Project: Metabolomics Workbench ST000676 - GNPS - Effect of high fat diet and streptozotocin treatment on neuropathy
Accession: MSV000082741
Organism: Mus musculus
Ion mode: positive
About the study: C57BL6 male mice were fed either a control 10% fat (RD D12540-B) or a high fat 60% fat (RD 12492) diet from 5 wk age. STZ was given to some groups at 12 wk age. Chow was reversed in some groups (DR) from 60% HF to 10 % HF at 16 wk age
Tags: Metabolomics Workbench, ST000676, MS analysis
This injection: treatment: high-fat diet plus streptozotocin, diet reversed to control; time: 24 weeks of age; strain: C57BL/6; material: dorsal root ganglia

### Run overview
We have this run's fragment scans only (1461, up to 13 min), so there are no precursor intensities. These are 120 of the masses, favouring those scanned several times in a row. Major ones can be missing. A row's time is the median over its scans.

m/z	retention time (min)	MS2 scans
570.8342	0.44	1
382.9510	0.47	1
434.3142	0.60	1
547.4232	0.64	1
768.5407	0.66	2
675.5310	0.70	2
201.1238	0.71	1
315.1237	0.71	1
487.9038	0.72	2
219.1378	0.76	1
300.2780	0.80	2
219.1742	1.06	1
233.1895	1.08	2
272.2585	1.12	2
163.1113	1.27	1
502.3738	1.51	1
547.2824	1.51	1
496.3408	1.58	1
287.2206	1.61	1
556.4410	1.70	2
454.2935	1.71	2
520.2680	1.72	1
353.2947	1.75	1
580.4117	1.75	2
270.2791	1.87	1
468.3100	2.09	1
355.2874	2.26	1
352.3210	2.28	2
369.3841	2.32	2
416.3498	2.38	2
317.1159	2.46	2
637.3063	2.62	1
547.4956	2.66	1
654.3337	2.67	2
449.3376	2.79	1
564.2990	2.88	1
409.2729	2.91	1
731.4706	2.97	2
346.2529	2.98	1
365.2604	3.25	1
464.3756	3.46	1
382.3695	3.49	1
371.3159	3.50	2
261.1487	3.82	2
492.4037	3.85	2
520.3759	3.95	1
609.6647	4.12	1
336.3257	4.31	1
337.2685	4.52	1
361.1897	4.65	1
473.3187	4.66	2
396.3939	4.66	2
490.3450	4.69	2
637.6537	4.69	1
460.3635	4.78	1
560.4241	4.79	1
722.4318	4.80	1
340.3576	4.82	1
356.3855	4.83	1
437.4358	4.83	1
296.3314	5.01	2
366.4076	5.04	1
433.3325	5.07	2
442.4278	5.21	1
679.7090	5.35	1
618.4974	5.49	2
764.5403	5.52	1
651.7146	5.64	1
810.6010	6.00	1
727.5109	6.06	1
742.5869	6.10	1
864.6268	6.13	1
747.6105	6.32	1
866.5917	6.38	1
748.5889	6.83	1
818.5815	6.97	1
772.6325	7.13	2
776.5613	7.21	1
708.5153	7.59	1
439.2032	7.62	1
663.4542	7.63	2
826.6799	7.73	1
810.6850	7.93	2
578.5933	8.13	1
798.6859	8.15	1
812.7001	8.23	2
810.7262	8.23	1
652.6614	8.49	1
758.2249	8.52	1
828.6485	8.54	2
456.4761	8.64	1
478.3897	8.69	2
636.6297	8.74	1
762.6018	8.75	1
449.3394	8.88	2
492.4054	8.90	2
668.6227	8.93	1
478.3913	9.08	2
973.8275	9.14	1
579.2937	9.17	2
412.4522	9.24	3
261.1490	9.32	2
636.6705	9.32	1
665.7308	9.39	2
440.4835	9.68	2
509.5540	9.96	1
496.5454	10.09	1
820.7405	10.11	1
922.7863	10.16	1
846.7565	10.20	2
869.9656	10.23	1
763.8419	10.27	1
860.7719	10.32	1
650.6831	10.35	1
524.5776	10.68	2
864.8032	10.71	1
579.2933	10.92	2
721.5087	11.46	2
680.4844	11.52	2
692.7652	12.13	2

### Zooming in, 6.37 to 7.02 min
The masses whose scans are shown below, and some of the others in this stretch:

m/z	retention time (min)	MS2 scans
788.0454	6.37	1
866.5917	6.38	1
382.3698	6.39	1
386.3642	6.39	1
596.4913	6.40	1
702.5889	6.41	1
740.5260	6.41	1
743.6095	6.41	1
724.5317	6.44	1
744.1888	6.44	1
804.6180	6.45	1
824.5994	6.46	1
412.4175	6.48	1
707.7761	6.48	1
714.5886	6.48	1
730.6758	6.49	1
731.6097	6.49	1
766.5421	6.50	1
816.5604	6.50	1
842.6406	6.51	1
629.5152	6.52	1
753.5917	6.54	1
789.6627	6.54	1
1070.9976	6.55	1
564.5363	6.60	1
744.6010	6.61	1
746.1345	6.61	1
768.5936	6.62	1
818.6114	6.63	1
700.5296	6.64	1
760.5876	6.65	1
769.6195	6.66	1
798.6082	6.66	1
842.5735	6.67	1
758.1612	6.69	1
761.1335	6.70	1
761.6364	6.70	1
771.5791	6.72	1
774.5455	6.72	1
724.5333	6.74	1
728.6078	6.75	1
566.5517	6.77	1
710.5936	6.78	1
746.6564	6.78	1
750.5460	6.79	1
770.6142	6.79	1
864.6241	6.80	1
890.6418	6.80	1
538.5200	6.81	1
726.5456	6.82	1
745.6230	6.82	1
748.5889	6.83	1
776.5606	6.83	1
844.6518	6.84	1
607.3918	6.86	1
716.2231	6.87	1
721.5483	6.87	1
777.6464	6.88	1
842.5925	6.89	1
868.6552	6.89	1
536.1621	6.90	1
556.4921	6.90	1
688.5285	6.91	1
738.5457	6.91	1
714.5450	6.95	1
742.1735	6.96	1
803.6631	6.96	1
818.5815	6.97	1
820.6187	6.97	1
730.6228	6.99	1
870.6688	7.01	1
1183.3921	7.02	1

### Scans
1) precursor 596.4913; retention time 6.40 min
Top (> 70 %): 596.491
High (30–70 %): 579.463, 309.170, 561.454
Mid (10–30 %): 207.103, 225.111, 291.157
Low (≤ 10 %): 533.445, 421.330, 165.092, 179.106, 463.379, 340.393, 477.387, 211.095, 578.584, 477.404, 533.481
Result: Best ion formula, uncertain: C35H66NO6+. (p = 0.66).
Peak assignments:
  m/z 165.092 C10H13O2+
  m/z 179.106 C11H15O2+
  m/z 207.103 C15H13N+•
  m/z 211.095 C11H15O4+
  m/z 225.111 C12H17O4+
  m/z 309.170 C17H25O5+
  m/z 340.393 C23H50N+
  m/z 421.330 C26H45O4+
  m/z 463.379 C29H51O4+
  m/z 533.445 C33H59NO4+•
  m/z 579.463 C35H63O6+
  m/z 596.491 C35H66NO6+ precursor

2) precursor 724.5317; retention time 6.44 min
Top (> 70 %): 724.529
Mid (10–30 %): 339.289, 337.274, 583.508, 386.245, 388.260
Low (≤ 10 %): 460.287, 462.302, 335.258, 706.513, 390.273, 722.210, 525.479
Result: Tentatively the lipid PE O-36:5 (C41H74NO7P, [M+H]+). (p = 0.64).
Peak assignments:
  m/z 335.258 C21H35O3+
  m/z 337.274 C21H37O3+
  m/z 339.289 C21H39O3+
  m/z 388.260 C20H39NO4P+
  m/z 583.508 C39H67O3+
  m/z 706.513 C41H73NO6P+
  m/z 724.529 C41H75NO7P+ precursor

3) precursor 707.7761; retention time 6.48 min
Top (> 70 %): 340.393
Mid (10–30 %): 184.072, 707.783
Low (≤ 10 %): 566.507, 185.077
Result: Tentative formulas, best first: C47H99N2O+ 0.10. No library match.

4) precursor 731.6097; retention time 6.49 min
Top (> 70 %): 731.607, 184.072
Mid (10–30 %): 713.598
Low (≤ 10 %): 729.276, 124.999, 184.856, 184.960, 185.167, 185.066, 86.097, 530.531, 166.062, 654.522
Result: Lipid: SM 36:1;O2 (C41H83N2O6P, [M+H]+).
Peak assignments:
  m/z 86.097 C5H12N+
  m/z 124.999 C2H6O4P+
  m/z 184.072 C5H15NO4P+
  m/z 713.598 C41H82N2O5P+
  m/z 731.607 C41H84N2O6P+ precursor

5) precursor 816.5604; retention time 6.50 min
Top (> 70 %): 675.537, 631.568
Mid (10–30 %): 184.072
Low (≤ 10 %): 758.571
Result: Level 4: C47H79NO8P+.
Peak assignments:
  m/z 184.072 C5H15NO4P+
  m/z 675.537 C45H71O4+

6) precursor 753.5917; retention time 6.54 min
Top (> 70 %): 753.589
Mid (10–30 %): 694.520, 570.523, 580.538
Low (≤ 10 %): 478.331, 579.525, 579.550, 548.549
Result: Elutes with scan 4, and the two masses fit one molecule, C41H83N2O6P, as [M+H]+ there and [M+Na]+ here. So this ion is probably C41H83N2NaO6P+.

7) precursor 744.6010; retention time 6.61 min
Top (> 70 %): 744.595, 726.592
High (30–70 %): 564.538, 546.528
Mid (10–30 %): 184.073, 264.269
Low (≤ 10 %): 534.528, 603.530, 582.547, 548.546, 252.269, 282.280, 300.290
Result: Best ion formula, uncertain: C42H82NO9+.

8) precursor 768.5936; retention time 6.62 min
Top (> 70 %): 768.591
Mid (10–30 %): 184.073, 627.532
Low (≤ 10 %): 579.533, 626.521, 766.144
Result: Lipid: PC O-36:4 (C44H82NO7P, [M+H]+).
Peak assignments:
  m/z 184.073 C5H15NO4P+
  m/z 579.533 C37H71O4+
  m/z 627.532 C41H71O4+
  m/z 768.591 C44H83NO7P+ precursor

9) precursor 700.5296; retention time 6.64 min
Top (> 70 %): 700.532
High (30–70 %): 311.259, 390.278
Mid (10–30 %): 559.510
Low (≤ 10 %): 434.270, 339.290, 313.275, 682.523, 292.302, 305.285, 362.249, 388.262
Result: Likely formula C39H74NO7P ([M+H]+, ion C39H75NO7P+). (p = 0.95). Class: Glycerophospholipids.
Peak assignments:
  m/z 311.259 C19H35O3+
  m/z 313.275 C19H37O3+
  m/z 339.290 C21H39O3+
  m/z 390.278 C20H41NO4P+
  m/z 559.510 C37H67O3+
  m/z 700.532 C39H75NO7P+ precursor

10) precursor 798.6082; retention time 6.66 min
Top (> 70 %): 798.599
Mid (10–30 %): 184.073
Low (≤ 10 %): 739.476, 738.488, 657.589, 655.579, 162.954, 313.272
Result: Composition C45H85NO8P+; not identified further. (p = 0.97). Class: Glycerophospholipids.
Peak assignments:
  m/z 184.073 C5H15NO4P+
  m/z 313.272 C19H37O3+
  m/z 655.579 C40H80O4P+
  m/z 798.599 C45H85NO8P+ precursor

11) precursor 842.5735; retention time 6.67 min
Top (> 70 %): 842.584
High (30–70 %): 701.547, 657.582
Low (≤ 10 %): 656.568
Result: Best ion formula, uncertain: C47H82NNaO8P+.
Peak assignments:
  m/z 701.547 C45H74NaO4+

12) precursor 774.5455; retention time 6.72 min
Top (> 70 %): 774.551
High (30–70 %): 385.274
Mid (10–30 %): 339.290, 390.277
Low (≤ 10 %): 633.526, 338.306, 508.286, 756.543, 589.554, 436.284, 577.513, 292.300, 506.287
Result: Precursor loses C2H8NO4P to 633.526. No confident formula. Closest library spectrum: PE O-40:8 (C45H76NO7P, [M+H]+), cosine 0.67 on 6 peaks; too weak to name it. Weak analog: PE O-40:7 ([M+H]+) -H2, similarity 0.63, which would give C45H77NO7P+.

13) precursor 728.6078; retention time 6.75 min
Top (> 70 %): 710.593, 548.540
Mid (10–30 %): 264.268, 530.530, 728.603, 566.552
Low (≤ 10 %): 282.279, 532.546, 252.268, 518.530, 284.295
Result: Likely formula C42H81NO8 ([M+H]+, ion C42H82NO8+). (p = 0.99). Class: Sphingolipids.
Peak assignments:
  m/z 252.268 C17H34N+
  m/z 264.268 C18H34N+
  m/z 282.279 C18H36NO+
  m/z 518.530 C35H68NO+
  m/z 530.530 C36H68NO+
  m/z 532.546 C36H70NO+
  m/z 548.540 C36H70NO2+
  m/z 566.552 C36H72NO3+
  m/z 710.593 C42H80NO7+
  m/z 728.603 C42H82NO8+ precursor

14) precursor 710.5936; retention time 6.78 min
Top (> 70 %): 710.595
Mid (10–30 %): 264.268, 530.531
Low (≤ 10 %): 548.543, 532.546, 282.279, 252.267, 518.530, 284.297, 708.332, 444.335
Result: Comes out with scan 13, and the two masses fit one molecule, C42H81NO8, as [M+H]+ there and [M+H-H2O]+ here. So this ion is probably C42H80NO7+.
Peak assignments:
  m/z 252.267 C17H34N+
  m/z 264.268 C18H34N+
  m/z 282.279 C18H36NO+
  m/z 518.530 C35H68NO+
  m/z 530.531 C36H68NO+
  m/z 532.546 C36H70NO+
  m/z 710.595 C42H80NO7+ precursor

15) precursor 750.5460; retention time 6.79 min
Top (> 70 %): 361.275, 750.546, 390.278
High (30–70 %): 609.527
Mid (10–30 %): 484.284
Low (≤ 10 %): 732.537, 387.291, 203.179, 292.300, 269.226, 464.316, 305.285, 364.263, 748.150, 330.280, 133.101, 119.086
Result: Likely formula C43H76NO7P ([M+H]+, ion C43H77NO7P+). (p = 0.99). Class: Glycerophospholipids.
Peak assignments:
  m/z 203.179 C15H23+
  m/z 269.226 C20H29+
  m/z 292.300 C20H38N+
  m/z 361.275 C23H37O3+
  m/z 464.316 C23H47NO6P+
  m/z 484.284 C25H43NO6P+
  m/z 609.527 C41H69O3+
  m/z 750.546 C43H77NO7P+ precursor

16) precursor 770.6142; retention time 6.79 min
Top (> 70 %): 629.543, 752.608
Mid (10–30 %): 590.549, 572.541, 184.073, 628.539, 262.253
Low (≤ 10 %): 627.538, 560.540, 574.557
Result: Composition C44H84NO9+; not identified further. This scan alone may not settle the call.

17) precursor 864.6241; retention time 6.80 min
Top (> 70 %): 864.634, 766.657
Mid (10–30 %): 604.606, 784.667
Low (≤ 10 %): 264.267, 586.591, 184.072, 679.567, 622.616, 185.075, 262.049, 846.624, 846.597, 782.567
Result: Precursor loses SO3 to 784.667. No confident formula. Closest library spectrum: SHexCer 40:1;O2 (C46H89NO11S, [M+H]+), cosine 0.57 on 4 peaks; too weak to name it.

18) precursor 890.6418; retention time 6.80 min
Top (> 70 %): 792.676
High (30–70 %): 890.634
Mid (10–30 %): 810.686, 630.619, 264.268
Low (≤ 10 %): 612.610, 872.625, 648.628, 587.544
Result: Composition C48H92NO11S+; not identified further. This scan alone may not settle the call.

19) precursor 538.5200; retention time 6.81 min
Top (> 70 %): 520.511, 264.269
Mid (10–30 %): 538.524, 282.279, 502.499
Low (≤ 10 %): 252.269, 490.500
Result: Lipid: Cer 18:1;O2/16:0 (C34H67NO3, [M+H]+).
Peak assignments:
  m/z 252.269 C17H34N+
  m/z 264.269 C18H34N+
  m/z 282.279 C18H36NO+
  m/z 502.499 C34H64NO+
  m/z 538.524 C34H68NO3+ precursor

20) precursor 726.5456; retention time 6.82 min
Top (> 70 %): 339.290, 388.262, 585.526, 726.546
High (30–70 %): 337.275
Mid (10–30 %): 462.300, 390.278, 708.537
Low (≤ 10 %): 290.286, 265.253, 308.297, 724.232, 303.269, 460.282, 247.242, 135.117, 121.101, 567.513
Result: Likely formula C41H76NO7P ([M+H]+, ion C41H77NO7P+). (p = 0.99). Class: Glycerophospholipids.
Peak assignments:
  m/z 265.253 C18H33O+
  m/z 337.275 C21H37O3+
  m/z 339.290 C21H39O3+
  m/z 585.526 C39H69O3+
  m/z 726.546 C41H77NO7P+ precursor

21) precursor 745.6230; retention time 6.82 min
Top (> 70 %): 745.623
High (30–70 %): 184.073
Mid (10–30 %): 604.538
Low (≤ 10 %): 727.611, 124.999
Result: Level 3: SM 37:1;O2 | C42H85N2O6P | [M+H]+.
Peak assignments:
  m/z 184.073 C5H15NO4P+
  m/z 727.611 C42H84N2O5P+
  m/z 745.623 C42H86N2O6P+ precursor

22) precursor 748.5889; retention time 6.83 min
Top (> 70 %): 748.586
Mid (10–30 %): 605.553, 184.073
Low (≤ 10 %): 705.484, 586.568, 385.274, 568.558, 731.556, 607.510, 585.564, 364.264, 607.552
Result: PC 33:0, C41H82NO8P, [M+H]+; phosphatidylcholine by its class-specific fragments.
Peak assignments:
  m/z 184.073 C5H15NO4P+
  m/z 385.274 C25H37O3+
  m/z 605.553 C39H73O4+
  m/z 731.556 C41H80O8P+
  m/z 748.586 C41H83NO8P+ precursor

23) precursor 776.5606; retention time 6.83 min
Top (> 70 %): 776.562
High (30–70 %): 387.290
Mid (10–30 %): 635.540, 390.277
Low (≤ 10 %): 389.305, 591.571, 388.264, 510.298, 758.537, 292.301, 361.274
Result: Likely formula C45H78NO7P ([M+H]+, ion C45H79NO7P+). (p = 0.99). Class: Glycerophospholipids.
Peak assignments:
  m/z 387.290 C25H39O3+
  m/z 388.264 C27H34NO+
  m/z 389.305 C25H41O3+
  m/z 510.298 C27H45NO6P+
  m/z 591.571 C39H75O3+
  m/z 635.540 C43H71O3+
  m/z 776.562 C45H79NO7P+ precursor

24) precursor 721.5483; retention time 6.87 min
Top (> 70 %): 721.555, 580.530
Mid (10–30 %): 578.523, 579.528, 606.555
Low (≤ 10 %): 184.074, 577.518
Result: Precursor loses C2H8NO4P to 580.530. Tentative formulas, best first: C38H78N2O8P+ 0.24. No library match.

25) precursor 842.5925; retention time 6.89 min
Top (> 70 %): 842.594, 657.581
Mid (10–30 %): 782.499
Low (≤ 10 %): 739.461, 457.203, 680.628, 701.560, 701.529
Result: Lipid: PS 40:3 (C46H84NO10P, [M+H]+).
Peak assignments:
  m/z 657.581 C43H77O4+
  m/z 842.594 C46H85NO10P+ precursor

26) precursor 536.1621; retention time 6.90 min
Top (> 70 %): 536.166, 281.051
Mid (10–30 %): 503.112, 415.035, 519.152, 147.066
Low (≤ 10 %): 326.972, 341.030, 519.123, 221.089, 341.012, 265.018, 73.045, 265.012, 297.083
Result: Reads as siloxane background ion. (p = 0.95)

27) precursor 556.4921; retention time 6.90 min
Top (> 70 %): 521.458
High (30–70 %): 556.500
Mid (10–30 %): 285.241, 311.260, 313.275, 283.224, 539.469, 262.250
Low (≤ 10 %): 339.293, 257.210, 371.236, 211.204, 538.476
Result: Fragments are those of a diacylglycerol. Mass fits DG 30:1, C33H62O5, as [M+NH4]+.
Peak assignments:
  m/z 257.210 C15H29O3+
  m/z 285.241 C17H33O3+
  m/z 313.275 C19H37O3+
  m/z 521.458 C33H61O4+
  m/z 539.469 C33H63O5+

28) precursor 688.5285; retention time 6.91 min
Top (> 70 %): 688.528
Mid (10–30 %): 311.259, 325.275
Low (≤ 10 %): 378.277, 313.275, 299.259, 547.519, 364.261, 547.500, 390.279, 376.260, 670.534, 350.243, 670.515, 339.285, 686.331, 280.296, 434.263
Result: Likely formula C38H74NO7P ([M+H]+, ion C38H75NO7P+). (p = 0.98). Class: Glycerophospholipids.
Peak assignments:
  m/z 299.259 C18H35O3+
  m/z 311.259 C19H35O3+
  m/z 313.275 C19H37O3+
  m/z 325.275 C23H35N+•
  m/z 350.243 C17H37NO4P+
  m/z 376.260 C19H39NO4P+
  m/z 547.519 C33H72O3P+
  m/z 670.515 C38H73NO6P+
  m/z 688.528 C38H75NO7P+ precursor

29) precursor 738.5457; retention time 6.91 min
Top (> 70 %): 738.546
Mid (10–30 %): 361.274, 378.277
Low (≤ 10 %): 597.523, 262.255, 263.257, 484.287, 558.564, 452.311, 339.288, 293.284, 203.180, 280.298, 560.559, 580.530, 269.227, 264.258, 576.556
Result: Likely formula C42H76NO7P ([M+H]+, ion C42H77NO7P+). (p = 0.98). Class: Glycerophospholipids.
Peak assignments:
  m/z 203.180 C15H23+
  m/z 280.298 C19H38N+
  m/z 293.284 C20H37O+
  m/z 339.288 C21H39O3+
  m/z 361.274 C23H37O3+
  m/z 452.311 C22H47NO6P+
  m/z 558.564 C38H72NO+
  m/z 597.523 C40H69O3+
  m/z 738.546 C42H77NO7P+ precursor

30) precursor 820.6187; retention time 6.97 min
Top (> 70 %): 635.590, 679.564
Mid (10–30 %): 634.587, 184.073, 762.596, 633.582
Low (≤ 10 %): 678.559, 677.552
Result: Tentatively the lipid PC O-40:6 (C48H86NO7P, [M+H]+). This scan alone may not settle the call. (p = 0.66).
Peak assignments:
  m/z 184.073 C5H15NO4P+
  m/z 633.582 C41H77O4+
  m/z 634.587 C37H81NO4P+
  m/z 678.559 C41H77NO4P+

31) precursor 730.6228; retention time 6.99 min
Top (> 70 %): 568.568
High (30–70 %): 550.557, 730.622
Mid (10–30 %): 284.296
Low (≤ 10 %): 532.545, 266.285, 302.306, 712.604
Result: Probably HexCer 36:0;O2, C42H83NO8, as [M+H]+. (p = 0.81).
Peak assignments:
  m/z 284.296 C18H38NO+
  m/z 550.557 C36H72NO2+
  m/z 568.568 C36H74NO3+
  m/z 730.622 C42H84NO8+ precursor

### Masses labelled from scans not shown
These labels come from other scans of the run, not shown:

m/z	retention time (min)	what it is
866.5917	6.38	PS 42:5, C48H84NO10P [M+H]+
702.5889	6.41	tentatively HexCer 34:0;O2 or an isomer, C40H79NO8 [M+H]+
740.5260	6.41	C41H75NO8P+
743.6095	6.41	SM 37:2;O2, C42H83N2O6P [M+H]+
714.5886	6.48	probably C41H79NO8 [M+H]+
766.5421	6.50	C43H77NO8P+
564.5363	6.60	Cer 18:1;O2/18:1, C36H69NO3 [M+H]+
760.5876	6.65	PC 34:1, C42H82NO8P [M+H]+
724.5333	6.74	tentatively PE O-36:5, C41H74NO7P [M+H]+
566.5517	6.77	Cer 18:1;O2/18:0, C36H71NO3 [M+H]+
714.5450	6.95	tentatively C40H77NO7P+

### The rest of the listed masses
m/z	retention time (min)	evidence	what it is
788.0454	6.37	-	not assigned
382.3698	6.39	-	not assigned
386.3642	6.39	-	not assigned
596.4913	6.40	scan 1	tentatively C35H66NO6+
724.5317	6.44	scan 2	tentatively PE O-36:5, C41H74NO7P [M+H]+
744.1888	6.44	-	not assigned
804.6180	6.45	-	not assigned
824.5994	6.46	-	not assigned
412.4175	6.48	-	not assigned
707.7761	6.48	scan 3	not assigned
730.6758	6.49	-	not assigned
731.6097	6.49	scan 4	SM 36:1;O2, C41H83N2O6P [M+H]+
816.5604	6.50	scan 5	C47H79NO8P+
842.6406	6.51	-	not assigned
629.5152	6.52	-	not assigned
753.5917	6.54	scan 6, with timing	probably [M+Na]+ of the molecule that gives 731.6097 (SM 36:1;O2)
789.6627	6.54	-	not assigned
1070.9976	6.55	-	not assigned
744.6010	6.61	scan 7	tentatively C42H82NO9+
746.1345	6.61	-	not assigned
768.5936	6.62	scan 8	PC O-36:4, C44H82NO7P [M+H]+
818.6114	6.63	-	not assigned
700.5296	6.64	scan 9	probably C39H74NO7P [M+H]+
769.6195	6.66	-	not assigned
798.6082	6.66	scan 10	C45H85NO8P+
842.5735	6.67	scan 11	tentatively C47H82NNaO8P+
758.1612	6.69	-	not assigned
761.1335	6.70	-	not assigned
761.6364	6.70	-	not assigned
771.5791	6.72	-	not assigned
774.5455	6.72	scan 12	not assigned
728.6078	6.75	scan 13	probably C42H81NO8 [M+H]+
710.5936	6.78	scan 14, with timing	probably [M+H-H2O]+ of the molecule that gives 728.6078 (C42H81NO8)
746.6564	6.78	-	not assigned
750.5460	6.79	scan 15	probably C43H76NO7P [M+H]+
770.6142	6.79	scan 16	probably C44H84NO9+
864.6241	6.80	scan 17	not assigned
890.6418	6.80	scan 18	probably C48H92NO11S+
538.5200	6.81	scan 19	Cer 18:1;O2/16:0, C34H67NO3 [M+H]+
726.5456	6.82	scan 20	probably C41H76NO7P [M+H]+
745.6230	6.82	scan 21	SM 37:1;O2, C42H85N2O6P [M+H]+
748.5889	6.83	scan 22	PC 33:0, C41H82NO8P [M+H]+
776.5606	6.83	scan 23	probably C45H78NO7P [M+H]+
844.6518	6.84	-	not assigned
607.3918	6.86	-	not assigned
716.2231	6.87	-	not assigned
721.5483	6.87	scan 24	not assigned
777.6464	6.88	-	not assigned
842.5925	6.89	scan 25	PS 40:3, C46H84NO10P [M+H]+
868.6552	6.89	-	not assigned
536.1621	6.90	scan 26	probably a siloxane background ion
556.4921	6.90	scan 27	DG 30:1, C33H62O5 [M+NH4]+
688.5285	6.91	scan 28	probably C38H74NO7P [M+H]+
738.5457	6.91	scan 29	probably C42H76NO7P [M+H]+
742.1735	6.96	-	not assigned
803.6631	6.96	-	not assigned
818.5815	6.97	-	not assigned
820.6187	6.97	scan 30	tentatively PC O-40:6, C48H86NO7P [M+H]+
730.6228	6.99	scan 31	likely HexCer 36:0;O2, C42H83NO8 [M+H]+
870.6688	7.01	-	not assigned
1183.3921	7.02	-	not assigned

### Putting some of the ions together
- At 6.49 min, 2 masses probably come from one molecule, SM 36:1;O2 (C41H83N2O6P): 731.6097 [M+H]+ and 753.5917 [M+Na]+.
- At 6.75 min, 2 masses probably come from one molecule, C42H81NO8: 728.6078 [M+H]+ and 710.5936 [M+H-H2O]+.